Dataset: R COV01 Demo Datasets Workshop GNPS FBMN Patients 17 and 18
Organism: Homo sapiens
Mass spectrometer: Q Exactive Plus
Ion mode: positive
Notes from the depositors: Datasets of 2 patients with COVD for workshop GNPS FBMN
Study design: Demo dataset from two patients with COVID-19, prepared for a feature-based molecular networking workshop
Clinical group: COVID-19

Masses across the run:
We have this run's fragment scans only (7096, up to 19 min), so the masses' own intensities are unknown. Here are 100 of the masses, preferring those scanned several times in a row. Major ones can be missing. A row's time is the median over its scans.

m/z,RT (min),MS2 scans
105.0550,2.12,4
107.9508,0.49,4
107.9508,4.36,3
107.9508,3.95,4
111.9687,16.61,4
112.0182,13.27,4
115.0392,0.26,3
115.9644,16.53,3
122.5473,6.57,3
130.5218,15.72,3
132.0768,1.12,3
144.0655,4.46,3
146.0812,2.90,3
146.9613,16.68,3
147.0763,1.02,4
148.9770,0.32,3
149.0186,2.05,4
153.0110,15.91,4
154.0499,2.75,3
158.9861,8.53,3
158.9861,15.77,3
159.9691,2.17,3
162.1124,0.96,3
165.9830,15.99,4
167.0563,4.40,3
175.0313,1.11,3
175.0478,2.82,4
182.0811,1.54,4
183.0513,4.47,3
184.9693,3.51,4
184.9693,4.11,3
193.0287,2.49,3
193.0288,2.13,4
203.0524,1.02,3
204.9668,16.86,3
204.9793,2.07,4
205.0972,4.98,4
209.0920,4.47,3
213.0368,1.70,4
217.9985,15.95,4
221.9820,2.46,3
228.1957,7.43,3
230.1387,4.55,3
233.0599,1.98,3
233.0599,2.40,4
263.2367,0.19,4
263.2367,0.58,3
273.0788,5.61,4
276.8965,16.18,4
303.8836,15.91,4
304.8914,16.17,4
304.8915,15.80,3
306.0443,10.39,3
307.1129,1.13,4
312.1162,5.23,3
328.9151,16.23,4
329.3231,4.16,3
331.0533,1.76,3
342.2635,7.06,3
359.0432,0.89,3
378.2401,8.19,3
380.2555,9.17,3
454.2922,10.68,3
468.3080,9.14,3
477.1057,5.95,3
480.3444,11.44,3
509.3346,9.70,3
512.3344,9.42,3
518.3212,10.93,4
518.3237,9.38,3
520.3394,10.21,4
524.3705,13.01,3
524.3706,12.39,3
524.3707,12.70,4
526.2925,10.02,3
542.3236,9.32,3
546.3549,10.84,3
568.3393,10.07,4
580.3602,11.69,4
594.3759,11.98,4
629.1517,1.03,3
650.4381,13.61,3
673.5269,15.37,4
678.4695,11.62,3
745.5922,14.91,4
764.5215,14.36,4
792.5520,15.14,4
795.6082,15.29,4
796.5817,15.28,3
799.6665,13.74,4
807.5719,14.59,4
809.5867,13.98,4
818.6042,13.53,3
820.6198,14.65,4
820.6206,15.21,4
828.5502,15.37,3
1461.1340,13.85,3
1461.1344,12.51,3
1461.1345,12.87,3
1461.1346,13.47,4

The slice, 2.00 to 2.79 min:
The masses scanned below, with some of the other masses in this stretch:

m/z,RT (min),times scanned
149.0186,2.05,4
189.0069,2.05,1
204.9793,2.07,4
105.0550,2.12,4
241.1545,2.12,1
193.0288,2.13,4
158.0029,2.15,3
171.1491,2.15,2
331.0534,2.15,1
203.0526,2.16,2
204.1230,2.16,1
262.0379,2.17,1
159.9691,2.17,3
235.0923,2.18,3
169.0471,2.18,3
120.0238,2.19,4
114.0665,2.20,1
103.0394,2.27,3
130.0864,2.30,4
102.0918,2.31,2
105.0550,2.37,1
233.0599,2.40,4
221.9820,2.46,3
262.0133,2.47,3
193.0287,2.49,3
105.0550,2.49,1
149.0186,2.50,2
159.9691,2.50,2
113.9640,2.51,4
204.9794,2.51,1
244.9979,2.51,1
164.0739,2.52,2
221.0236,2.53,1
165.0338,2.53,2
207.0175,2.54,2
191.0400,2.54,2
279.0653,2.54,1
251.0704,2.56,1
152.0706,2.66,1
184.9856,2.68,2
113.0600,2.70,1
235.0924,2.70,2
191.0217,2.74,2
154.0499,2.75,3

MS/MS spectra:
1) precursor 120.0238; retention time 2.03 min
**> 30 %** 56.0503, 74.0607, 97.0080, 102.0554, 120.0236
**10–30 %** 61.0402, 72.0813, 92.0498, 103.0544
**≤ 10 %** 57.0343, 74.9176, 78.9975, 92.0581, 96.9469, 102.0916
Unassigned.

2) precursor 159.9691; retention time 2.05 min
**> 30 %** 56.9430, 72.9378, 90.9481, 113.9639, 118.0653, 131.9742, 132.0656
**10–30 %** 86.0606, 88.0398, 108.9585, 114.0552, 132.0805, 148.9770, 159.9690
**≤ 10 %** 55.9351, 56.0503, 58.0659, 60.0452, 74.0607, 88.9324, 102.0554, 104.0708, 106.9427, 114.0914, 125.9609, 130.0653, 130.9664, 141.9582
Likely inorganic or metal-containing ion. Confidence 0.80.

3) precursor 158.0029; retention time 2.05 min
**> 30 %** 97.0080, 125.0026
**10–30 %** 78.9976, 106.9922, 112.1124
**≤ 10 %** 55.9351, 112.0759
Unassigned.

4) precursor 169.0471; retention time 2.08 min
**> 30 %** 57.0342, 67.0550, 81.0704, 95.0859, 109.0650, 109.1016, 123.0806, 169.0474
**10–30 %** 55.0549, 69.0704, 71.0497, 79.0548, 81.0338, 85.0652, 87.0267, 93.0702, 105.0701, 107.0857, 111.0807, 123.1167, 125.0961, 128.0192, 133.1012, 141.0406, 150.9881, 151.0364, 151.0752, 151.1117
Ion formula probably C6H10NaO4+.

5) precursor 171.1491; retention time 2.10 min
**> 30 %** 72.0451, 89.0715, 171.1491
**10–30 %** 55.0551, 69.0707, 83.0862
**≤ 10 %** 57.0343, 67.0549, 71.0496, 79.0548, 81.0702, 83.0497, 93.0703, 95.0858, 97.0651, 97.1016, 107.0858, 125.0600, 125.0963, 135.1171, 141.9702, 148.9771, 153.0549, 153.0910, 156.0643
C9H19N2O+; most likely C9H18N2O as [M+H]+. No structure assigned. Confidence 0.86.
Fragment ions:
171.1491: C9H19N2O+ precursor
125.0963: C8H13O+ loss of CH6N2
107.0858: C8H11+
97.1016: C7H13+ loss of C2H6N2O
97.0651: C6H9O+ loss of C3H10N2
95.0858: C7H11+ loss of C2H8N2O
93.0703: C7H9+
89.0715: C3H9N2O+ loss of C6H10
83.0862: C6H11+ loss of C3H8N2O
83.0497: C5H7O+ loss of C4H12N2
81.0702: C6H9+ loss of C3H10N2O
79.0548: C6H7+
72.0451: C3H6NO+ loss of C6H13N
71.0496: C4H7O+
69.0707: C5H9+
67.0549: C5H7+
57.0343: C3H5O+
55.0551: C4H7+
Ranked candidates for C9H18N2O [M+H]+:
3-Cyclohexyl-1,1-dimethylurea, CN(C)C(=O)NC1CCCCC1 25%
something else 75%

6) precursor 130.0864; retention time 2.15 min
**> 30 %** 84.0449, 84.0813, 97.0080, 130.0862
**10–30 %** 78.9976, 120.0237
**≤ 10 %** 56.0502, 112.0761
The ion is C6H12NO2+. Confidence 1.00.
Fragment ions:
130.0862: C6H12NO2+ precursor
112.0761: C6H10NO+ loss of H2O
84.0813: C5H10N+ loss of CH2O2
84.0449: C4H6NO+ loss of C2H6O
56.0502: C3H6N+ loss of C3H6O2
Ranked candidates for C6H11NO2 [M+H]+:
Pipecolic acid, O=C(O)C1CCCCN1 29%
2-iminohexanoic acid, CCCCC(=N)C(=O)O 4%
2-imino-3-methylpentanoic acid, CCC(C)C(=N)C(=O)O 3%
something else 64%

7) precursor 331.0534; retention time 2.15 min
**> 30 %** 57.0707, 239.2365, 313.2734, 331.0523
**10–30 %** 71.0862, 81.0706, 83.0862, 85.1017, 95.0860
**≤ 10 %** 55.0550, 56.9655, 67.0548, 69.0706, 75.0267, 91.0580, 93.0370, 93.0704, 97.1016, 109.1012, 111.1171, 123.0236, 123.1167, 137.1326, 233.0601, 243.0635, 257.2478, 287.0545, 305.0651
By mass alone: 123.1167 C9H15+, 111.1171 C8H15+, 109.1012 C8H13+, 97.1016 C7H13+, 95.0860 C7H11+, 93.0704 C7H9+, 85.1017 C6H13+, 83.0862 C6H11+, 81.0706 C6H9+, 71.0862 C5H11+, 69.0706 C5H9+, 67.0548 C5H7+.

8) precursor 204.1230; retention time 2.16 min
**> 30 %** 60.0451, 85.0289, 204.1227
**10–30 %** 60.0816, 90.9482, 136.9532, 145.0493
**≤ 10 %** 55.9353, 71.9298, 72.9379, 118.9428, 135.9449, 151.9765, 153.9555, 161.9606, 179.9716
Ion formula probably C9H18NO4+. The call may need more than this one scan. Confidence 0.55.
Fragment ions:
204.1227: C9H18NO4+ precursor
145.0493: C6H9O4+ loss of C3H9N
85.0289: C4H5O2+
60.0816: C3H10N+
60.0451: C2H6NO+

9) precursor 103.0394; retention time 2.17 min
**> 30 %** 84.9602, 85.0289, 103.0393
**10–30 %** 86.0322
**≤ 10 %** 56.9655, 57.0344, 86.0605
Ion formula probably C4H7O3+. Confidence 0.58.
Fragment ions:
103.0393: C4H7O3+ precursor
85.0289: C4H5O2+ loss of H2O
57.0344: C3H5O+ loss of CH2O2

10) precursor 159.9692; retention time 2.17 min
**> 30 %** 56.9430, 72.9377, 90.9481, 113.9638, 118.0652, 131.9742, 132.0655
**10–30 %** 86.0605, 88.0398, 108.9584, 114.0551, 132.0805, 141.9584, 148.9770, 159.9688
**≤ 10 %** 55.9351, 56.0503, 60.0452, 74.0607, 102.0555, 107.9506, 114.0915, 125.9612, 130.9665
Likely inorganic or metal-containing ion. Confidence 0.80.

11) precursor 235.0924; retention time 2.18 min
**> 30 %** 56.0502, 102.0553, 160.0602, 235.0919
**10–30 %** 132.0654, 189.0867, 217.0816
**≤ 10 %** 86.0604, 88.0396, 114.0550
Tentatively Ethylenediaminetriacetic acid, O=C(O)CNCCN(CC(=O)O)CC(=O)O (C8H14N2O6, [M+H]+). Confidence 0.62.
Fragment ions:
235.0919: C8H15N2O6+ precursor
217.0816: C8H13N2O5+ loss of H2O
189.0867: C7H13N2O4+ loss of CH2O2
160.0602: C6H10NO4+ loss of C2H5NO2
132.0654: C5H10NO3+
114.0550: C5H8NO2+
102.0553: C4H8NO2+
88.0396: C3H6NO2+
86.0604: C4H8NO+
56.0502: C3H6N+
Ranked candidates for C8H14N2O6 [M+H]+:
Ethylenediaminetriacetic acid, O=C(O)CNCCN(CC(=O)O)CC(=O)O 62%
something else 38%

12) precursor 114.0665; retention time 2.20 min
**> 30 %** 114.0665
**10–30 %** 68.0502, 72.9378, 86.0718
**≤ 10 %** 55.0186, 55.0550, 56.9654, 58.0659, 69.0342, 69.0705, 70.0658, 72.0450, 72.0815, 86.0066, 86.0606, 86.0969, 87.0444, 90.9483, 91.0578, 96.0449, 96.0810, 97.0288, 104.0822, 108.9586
Ion formula probably C4H8N3O+.

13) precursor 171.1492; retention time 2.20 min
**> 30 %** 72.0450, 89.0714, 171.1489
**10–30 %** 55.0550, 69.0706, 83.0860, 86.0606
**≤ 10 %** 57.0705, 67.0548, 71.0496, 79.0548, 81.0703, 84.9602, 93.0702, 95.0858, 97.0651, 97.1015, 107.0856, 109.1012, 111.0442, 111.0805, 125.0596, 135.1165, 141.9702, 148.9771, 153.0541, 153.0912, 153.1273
C9H19N2O+; most likely C9H18N2O as [M+H]+. No structure assigned. This scan alone may not settle the call. Confidence 0.88.
Fragment ions:
171.1489: C9H19N2O+ precursor
111.0805: C7H11O+ loss of C2H8N2
109.1012: C8H13+ loss of CH6N2O
107.0856: C8H11+
97.1015: C7H13+ loss of C2H6N2O
97.0651: C6H9O+ loss of C3H10N2
95.0858: C7H11+ loss of C2H8N2O
93.0702: C7H9+
89.0714: C3H9N2O+ loss of C6H10
86.0606: C4H8NO+ loss of C5H11N
83.0860: C6H11+ loss of C3H8N2O
81.0703: C6H9+ loss of C3H10N2O
79.0548: C6H7+
72.0450: C3H6NO+ loss of C6H13N
71.0496: C4H7O+
69.0706: C5H9+
67.0548: C5H7+
57.0705: C4H9+
55.0550: C4H7+
Ranked candidates for C9H18N2O [M+H]+:
3-Cyclohexyl-1,1-dimethylurea, CN(C)C(=O)NC1CCCCC1 46%
something else 54%

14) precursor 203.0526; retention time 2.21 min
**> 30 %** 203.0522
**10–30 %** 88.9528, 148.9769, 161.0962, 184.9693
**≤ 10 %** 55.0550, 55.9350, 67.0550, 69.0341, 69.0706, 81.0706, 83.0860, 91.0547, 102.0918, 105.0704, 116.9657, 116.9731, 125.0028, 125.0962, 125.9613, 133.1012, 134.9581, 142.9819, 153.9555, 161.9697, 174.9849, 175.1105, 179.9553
Ion formula probably C6H12NaO6+. This ion alone may not settle the call.

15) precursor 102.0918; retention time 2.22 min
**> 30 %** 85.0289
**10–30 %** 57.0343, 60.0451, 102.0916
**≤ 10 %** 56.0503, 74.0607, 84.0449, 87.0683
The ion is C5H12NO+. Much of the strong signal is not assigned to this ion.

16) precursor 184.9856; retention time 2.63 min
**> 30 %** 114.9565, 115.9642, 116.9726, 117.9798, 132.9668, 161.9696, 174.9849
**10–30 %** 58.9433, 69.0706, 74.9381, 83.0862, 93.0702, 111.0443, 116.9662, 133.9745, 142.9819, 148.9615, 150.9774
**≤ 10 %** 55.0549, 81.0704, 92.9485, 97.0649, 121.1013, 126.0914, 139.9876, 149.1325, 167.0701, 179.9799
Likely inorganic or metal-containing ion. Confidence 0.80.

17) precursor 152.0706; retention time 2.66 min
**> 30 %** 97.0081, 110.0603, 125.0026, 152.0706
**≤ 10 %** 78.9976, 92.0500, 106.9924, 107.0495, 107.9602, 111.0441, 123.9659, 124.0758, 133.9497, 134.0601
Tentatively Acetaminophen, CC(=O)Nc1ccc(O)cc1 or a related isomer (C8H9NO2, [M+H]+).

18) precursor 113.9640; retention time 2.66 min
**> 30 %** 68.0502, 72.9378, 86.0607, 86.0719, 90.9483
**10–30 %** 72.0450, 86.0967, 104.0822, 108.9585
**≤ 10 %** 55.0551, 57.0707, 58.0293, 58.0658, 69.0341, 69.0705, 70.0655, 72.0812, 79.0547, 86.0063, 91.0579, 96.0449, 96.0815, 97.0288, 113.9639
Reads as iron adduct ion (FeC2H4NO+). Confidence 0.97.

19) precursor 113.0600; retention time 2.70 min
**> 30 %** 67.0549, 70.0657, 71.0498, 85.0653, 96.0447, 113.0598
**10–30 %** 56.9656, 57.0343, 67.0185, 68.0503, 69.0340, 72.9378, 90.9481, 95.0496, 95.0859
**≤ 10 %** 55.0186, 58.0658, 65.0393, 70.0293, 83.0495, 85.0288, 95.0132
Losses from the precursor: H2O to 95.0496, CO to 85.0653, C2H2O to 71.0498, CH2O2 to 67.0549. By mass alone: 95.0496 C6H7O+, 85.0653 C5H9O+, 83.0495 C5H7O+, 71.0498 C4H7O+, 70.0293 C3H4NO+, 69.0340 C4H5O+, 67.0549 C5H7+, 67.0185 C4H3O+, 65.0393 C5H5+.

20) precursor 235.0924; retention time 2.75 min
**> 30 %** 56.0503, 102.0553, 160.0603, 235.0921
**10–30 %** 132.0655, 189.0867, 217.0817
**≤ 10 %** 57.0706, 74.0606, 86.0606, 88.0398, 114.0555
Tentatively Ethylenediaminetriacetic acid, O=C(O)CNCCN(CC(=O)O)CC(=O)O (C8H14N2O6, [M+H]+). Confidence 0.62.
Fragment ions:
235.0921: C8H15N2O6+ precursor
217.0817: C8H13N2O5+ loss of H2O
189.0867: C7H13N2O4+ loss of CH2O2
160.0603: C6H10NO4+ loss of C2H5NO2
132.0655: C5H10NO3+
114.0555: C5H8NO2+
102.0553: C4H8NO2+
88.0398: C3H6NO2+
86.0606: C4H8NO+
74.0606: C3H8NO+
57.0706: C4H9+
56.0503: C3H6N+
Ranked candidates for C8H14N2O6 [M+H]+:
Ethylenediaminetriacetic acid, O=C(O)CNCCN(CC(=O)O)CC(=O)O 62%
something else 38%

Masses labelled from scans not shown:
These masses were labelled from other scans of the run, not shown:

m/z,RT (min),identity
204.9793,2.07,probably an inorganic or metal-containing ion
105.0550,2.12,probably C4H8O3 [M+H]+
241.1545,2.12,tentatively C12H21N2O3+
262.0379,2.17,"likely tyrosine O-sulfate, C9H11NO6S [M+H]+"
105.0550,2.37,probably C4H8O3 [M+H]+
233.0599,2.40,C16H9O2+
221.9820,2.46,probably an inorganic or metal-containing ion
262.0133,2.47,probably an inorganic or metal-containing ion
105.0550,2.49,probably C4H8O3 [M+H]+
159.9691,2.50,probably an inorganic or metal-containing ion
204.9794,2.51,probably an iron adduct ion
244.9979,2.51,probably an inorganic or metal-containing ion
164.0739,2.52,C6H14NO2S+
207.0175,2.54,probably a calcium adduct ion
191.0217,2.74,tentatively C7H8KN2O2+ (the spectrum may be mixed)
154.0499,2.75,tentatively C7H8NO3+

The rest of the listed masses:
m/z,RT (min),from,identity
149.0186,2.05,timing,probably [M+2Na-H]+ of the molecule that gives 105.0550 (C4H8O3)
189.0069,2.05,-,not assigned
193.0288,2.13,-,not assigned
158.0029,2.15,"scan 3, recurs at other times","not assigned (perhaps background, or a peak's tail)"
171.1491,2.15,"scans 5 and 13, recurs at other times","probably C9H18N2O [M+H]+ (perhaps background, or a peak's tail)"
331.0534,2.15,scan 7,not assigned
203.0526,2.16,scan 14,tentatively C6H12NaO6+
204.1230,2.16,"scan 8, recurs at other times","tentatively C9H18NO4+ (perhaps background, or a peak's tail)"
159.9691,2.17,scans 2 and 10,probably an inorganic or metal-containing ion
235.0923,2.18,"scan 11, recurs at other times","tentatively Ethylenediaminetriacetic acid, C8H14N2O6 [M+H]+ (perhaps background, or a peak's tail)"
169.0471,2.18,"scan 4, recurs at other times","tentatively C6H10NaO4+ (perhaps background, or a peak's tail)"
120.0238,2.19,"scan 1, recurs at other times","not assigned (perhaps background, or a peak's tail)"
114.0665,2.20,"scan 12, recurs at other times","tentatively C4H8N3O+ (perhaps background, or a peak's tail)"
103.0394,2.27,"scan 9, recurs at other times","tentatively C4H7O3+ (perhaps background, or a peak's tail)"
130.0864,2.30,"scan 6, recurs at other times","C6H12NO2+ (perhaps background, or a peak's tail)"
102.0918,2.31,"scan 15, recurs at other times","probably C5H12NO+ (the spectrum may be mixed) (perhaps background, or a peak's tail)"
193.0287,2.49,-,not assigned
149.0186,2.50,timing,probably [M+2Na-H]+ of the molecule that gives 105.0550 (C4H8O3)
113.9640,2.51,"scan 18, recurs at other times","probably an iron adduct ion (perhaps background, or a peak's tail)"
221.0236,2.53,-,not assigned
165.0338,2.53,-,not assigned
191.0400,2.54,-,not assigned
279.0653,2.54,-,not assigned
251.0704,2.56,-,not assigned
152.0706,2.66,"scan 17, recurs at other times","tentatively Acetaminophen or an isomer, C8H9NO2 [M+H]+ (perhaps background, or a peak's tail)"
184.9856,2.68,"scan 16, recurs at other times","probably an inorganic or metal-containing ion (perhaps background, or a peak's tail)"
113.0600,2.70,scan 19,not assigned
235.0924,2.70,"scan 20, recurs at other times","tentatively Ethylenediaminetriacetic acid, C8H14N2O6 [M+H]+ (perhaps background, or a peak's tail)"

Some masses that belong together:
- At 2.12 min, 2 masses probably come from one molecule, C4H8O3: 105.0550 [M+H]+ and 149.0186 [M+2Na-H]+.
- At 2.49 min, 2 masses probably come from one molecule, C4H8O3: 105.0550 [M+H]+ and 149.0186 [M+2Na-H]+.